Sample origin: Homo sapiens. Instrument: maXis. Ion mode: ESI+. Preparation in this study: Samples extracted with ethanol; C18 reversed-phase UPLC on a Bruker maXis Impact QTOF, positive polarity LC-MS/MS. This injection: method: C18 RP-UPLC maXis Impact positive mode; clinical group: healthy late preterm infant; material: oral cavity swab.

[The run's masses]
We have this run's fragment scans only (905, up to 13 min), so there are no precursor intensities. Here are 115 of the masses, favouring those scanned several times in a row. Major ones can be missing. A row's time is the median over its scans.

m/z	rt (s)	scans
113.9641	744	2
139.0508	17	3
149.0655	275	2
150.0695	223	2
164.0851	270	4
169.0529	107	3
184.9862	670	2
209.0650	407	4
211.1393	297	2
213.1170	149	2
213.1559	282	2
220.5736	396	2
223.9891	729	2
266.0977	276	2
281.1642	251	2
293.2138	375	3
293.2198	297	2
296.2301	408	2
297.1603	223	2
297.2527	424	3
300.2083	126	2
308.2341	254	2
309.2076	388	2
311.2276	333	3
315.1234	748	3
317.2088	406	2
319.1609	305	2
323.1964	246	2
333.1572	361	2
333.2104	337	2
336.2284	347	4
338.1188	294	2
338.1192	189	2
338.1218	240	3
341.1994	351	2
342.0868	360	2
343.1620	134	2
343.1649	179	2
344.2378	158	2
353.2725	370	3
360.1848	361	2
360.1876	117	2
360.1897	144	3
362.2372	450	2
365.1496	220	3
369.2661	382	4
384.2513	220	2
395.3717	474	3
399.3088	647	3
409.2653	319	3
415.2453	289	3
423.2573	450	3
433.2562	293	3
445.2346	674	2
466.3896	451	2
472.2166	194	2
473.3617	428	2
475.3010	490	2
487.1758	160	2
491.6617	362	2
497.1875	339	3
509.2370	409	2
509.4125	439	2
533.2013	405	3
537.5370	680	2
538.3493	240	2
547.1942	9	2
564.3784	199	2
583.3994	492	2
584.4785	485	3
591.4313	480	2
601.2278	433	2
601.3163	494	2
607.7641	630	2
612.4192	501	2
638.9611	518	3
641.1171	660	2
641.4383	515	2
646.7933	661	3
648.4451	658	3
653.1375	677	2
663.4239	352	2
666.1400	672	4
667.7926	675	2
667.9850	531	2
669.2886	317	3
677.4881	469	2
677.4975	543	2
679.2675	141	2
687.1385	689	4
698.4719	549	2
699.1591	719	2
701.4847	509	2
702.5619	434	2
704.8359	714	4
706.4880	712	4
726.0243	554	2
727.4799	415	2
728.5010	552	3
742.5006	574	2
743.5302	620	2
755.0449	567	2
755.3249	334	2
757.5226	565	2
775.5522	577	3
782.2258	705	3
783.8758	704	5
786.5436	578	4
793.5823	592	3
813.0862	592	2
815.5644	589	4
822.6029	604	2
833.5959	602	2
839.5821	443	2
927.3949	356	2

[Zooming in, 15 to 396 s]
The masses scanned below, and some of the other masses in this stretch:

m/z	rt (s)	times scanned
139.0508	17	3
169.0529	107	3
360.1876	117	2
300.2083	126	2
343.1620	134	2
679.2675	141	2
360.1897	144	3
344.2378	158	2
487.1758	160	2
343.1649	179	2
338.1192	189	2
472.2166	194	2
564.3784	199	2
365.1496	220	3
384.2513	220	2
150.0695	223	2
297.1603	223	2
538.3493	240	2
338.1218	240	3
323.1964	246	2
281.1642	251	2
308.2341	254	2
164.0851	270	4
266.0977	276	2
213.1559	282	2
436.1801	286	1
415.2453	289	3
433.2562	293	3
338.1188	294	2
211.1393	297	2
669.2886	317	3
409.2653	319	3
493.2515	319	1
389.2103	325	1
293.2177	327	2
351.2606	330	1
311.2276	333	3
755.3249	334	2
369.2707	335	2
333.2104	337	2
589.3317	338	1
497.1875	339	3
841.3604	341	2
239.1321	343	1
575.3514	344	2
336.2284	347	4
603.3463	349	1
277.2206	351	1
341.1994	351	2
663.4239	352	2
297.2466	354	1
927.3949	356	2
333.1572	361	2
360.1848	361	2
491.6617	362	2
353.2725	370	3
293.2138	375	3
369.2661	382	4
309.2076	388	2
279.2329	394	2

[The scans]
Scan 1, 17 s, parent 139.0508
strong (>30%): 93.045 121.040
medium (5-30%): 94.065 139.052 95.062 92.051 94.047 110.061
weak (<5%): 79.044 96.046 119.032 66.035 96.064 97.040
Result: C6H7N2O2+; most likely C6H6N2O2 as [M+H]+. No structure assigned.
Ranked candidates for C6H6N2O2 [M+H]+: 0.40 Urocanic acid, O=C(O)C=Cc1cnc[nH]1; 0.03 3-imino-4H-pyridine-2-carboxylic acid, N=C1CC=CN=C1C(=O)O; 0.03 4H-diazepine-7-carboxylic acid, O=C(O)C1=NN=CCC=C1; 0.54 not listed
Peak formulas, by exact mass: 139.052: C6H7N2O2+ (precursor); 121.040: C6H5N2O+ (H2O lost); 96.046: C5H6NO+ (HNCO lost); 95.062: C5H7N2+ (CO2 lost); 93.045: C5H5N2+ (CH2O2 lost)

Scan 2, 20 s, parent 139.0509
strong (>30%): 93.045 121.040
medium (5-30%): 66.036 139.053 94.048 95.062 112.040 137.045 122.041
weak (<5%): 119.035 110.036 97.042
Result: Level 2: Urocanic acid | C6H6N2O2 | [M+H]+ | O=C(O)C=Cc1c[nH]cn1. Compound class: Organoheterocyclic compounds > Azoles.
Peak formulas, by exact mass: 121.040: C6H5N2O+ (H2O lost); 95.062: C5H7N2+ (CO2 lost); 93.045: C5H5N2+ (CH2O2 lost); 66.036: C4H4N+ (C2H3NO2 lost)

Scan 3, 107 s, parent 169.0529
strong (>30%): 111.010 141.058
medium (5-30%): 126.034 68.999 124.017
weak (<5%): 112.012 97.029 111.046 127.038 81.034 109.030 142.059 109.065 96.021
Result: Neutral losses: CO to 141.058. Ranked ion formulas (unconfirmed): C6H6FN4O+, score 0.15.

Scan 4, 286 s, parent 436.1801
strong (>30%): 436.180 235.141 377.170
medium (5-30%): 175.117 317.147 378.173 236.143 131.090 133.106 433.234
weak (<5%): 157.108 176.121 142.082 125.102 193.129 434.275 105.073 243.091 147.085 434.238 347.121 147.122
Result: Ranked ion formulas (unconfirmed): C22H30NO6S+, score 0.13.

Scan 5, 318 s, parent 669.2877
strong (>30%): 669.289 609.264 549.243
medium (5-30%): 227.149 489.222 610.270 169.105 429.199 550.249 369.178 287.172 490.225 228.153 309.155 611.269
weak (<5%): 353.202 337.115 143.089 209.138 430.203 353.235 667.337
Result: Neutral losses: C2H4O2 to 609.264, C6H12O6 to 489.222.

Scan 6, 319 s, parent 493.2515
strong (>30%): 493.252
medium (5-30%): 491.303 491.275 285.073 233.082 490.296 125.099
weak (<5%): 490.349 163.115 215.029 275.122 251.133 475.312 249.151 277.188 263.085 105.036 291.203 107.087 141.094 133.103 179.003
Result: Fragments with one fitting formula: 107.087 C8H11+.

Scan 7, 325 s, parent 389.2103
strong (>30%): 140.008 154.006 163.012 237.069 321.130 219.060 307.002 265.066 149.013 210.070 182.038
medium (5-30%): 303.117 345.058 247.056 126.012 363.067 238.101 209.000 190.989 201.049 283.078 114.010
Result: Unknown.

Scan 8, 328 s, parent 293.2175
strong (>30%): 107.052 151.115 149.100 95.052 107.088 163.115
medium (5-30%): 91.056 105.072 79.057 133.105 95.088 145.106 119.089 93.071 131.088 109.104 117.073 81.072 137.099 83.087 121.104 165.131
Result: Fragments with one fitting formula: 93.071 C7H9+, 83.087 C6H11+, 81.072 C6H9+.

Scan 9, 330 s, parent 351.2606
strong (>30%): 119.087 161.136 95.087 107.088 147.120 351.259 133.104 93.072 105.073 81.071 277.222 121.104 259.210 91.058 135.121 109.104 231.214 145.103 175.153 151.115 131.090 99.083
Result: Fragments with one fitting formula: 99.083 C6H11O+, 95.087 C7H11+, 81.071 C6H9+.

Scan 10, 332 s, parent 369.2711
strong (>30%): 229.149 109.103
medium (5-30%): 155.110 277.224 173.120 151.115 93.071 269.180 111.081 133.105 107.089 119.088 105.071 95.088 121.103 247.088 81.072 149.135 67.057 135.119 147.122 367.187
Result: Fragments with one fitting formula: 121.103 C9H13+, 109.103 C8H13+, 93.071 C7H9+.

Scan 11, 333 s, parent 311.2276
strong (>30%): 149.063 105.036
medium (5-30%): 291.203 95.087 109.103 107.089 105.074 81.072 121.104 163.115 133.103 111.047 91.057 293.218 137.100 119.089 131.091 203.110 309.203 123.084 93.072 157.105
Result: Fragments with one fitting formula: 109.103 C8H13+, 95.087 C7H11+.

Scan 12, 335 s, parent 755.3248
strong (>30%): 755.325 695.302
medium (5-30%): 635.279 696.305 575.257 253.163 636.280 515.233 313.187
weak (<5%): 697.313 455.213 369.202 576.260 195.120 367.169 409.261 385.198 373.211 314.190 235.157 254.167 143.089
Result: Neutral losses: C2H4O2 to 695.302, C6H12O6 to 575.257.

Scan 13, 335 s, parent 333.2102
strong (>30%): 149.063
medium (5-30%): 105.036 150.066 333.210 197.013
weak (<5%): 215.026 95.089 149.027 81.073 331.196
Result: Best ion formula, uncertain: C20H29O4+. A better scan would help confirm this. Much of the strong signal is not assigned to this ion.

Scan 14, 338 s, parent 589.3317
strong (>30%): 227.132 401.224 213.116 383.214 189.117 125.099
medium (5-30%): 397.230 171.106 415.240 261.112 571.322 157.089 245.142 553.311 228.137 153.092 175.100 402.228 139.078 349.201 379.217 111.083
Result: Neutral losses: H2O to 571.322, 2 H2O to 553.311. Ranked ion formulas (unconfirmed): C32H49N2O6S+, score 0.09.

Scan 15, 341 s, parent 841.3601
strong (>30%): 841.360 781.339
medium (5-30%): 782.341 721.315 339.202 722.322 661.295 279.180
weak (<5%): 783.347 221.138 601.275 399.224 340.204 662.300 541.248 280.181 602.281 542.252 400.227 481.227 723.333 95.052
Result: Neutral losses: C2H4O2 to 781.339, C6H12O6 to 661.295.

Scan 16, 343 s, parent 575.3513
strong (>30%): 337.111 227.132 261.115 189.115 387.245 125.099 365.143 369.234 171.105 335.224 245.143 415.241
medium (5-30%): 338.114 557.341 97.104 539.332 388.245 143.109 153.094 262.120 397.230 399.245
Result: Neutral losses: H2O to 557.341, 2 H2O to 539.332. Fragments with one fitting formula: 143.109 C8H15O2+. Ranked ion formulas (unconfirmed): C35H47N2O5+, score 0.09.

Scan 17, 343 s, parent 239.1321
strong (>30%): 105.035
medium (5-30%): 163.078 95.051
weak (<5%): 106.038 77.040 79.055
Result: Fragments with one fitting formula: 95.051 C6H7O+. Ranked ion formulas (unconfirmed): C10H23O4S+, score 0.16.

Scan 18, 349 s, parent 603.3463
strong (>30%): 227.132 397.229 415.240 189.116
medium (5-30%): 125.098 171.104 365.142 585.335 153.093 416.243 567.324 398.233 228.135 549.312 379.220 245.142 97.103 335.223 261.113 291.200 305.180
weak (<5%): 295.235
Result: Best ion formula, uncertain: C30H51O12+. Much of the strong signal is not assigned to this ion.

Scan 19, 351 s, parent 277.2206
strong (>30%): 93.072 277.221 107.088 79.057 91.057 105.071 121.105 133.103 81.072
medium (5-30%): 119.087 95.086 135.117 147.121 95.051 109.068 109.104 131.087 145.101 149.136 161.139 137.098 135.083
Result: Fragments with one fitting formula: 107.088 C8H11+, 81.072 C6H9+.

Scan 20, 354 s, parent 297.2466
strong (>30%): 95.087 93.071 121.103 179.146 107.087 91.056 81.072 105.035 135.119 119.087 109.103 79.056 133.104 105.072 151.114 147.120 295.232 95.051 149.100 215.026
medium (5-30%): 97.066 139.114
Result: Fragments with one fitting formula: 135.119 C10H15+, 121.103 C9H13+, 109.103 C8H13+, 107.087 C8H11+, 95.087 C7H11+, 93.071 C7H9+, 81.072 C6H9+, 79.056 C6H7+.

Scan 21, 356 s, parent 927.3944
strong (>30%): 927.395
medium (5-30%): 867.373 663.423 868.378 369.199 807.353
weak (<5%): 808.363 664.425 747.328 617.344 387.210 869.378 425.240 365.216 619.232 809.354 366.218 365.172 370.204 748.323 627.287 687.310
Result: Neutral losses: C2H4O2 to 867.373, C6H12O6 to 747.328.

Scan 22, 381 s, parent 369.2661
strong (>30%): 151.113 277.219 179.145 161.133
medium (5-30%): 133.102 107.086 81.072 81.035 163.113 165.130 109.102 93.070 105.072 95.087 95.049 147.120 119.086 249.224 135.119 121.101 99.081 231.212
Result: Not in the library, but it fragments like MG 18:3 offset by +15.9949 = +O. So [M+H]+ of C21H36O5. The link is tentative.
Peak formulas, by exact mass: 277.219: C18H29O2+ (C3H8O3 lost); 249.224: C17H29O+ (C4H8O4 lost); 179.145: C12H19O+ (C9H18O4 lost); 163.113: C11H15O+; 161.133: C12H17+; 151.113: C10H15O+; 135.119: C10H15+; 133.102: C10H13+; 121.101: C9H13+; 119.086: C9H11+; 109.102: C8H13+; 107.086: C8H11+; 105.072: C8H9+; 99.081: C6H11O+; 95.087: C7H11+; 95.049: C6H7O+; 93.070: C7H9+; 81.072: C6H9+; 81.035: C5H5O+

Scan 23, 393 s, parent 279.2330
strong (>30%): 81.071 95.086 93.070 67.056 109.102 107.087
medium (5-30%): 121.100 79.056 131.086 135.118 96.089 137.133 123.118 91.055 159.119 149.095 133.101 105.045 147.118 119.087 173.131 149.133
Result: [M+H]+ of FA 18:3, C18H30O2; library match, given at the level the spectrum supports.
Peak formulas, by exact mass: 149.133: C11H17+ (C7H14O2 lost); 149.095: C10H13O+ (C8H18O lost); 147.118: C11H15+ (C7H16O2 lost); 137.133: C10H17+ (C8H14O2 lost); 135.118: C10H15+ (C8H16O2 lost); 133.101: C10H13+ (C8H18O2 lost); 131.086: C10H11+; 123.118: C9H15+ (C9H16O2 lost); 121.100: C9H13+ (C9H18O2 lost); 119.087: C9H11+ (C9H20O2 lost); 109.102: C8H13+ (C10H18O2 lost); 107.087: C8H11+ (C10H20O2 lost); 95.086: C7H11+ (C11H20O2 lost); 93.070: C7H9+ (C11H22O2 lost); 91.055: C7H7+ (C11H24O2 lost); 81.071: C6H9+ (C12H22O2 lost); 79.056: C6H7+

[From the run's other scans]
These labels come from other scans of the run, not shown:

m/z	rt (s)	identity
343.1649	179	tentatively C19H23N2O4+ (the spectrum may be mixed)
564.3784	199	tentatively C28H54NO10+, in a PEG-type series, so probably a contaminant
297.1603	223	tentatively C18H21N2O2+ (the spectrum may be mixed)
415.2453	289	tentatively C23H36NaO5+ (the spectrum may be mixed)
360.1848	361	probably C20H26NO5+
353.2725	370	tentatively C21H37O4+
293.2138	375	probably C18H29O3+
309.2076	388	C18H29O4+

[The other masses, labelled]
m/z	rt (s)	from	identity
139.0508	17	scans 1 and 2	putatively Urocanic acid, C6H6N2O2 [M+H]+
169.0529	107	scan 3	unknown
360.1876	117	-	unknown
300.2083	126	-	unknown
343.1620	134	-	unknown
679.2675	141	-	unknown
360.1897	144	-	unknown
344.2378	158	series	probably an ethoxylated polymer, in a series 44.026 Da apart in neutral mass
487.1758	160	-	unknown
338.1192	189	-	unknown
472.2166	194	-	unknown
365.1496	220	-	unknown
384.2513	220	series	probably an ethoxylated polymer, in a series 44.026 Da apart in neutral mass
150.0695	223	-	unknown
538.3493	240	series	probably an ethoxylated polymer, in a series 44.026 Da apart in neutral mass
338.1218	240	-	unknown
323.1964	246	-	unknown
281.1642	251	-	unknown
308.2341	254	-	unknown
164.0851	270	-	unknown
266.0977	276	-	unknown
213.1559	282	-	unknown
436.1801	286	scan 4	unknown
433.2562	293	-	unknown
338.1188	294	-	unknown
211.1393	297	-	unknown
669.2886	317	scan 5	unknown
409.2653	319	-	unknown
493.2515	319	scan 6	unknown
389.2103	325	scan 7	unknown
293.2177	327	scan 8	unknown
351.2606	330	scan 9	unknown
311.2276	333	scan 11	unknown
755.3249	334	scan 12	unknown
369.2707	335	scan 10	unknown
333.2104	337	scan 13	tentatively C20H29O4+ (the spectrum may be mixed)
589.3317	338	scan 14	unknown
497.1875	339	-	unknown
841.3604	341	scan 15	unknown
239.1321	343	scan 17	unknown
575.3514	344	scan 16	unknown
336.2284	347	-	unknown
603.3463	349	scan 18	tentatively C30H51O12+ (the spectrum may be mixed)
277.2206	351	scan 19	unknown
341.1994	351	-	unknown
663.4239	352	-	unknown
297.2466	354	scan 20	unknown
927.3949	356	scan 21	unknown
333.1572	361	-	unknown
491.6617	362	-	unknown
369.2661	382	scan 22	probably C21H36O5 [M+H]+
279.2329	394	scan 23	putatively FA 18:3, C18H30O2 [M+H]+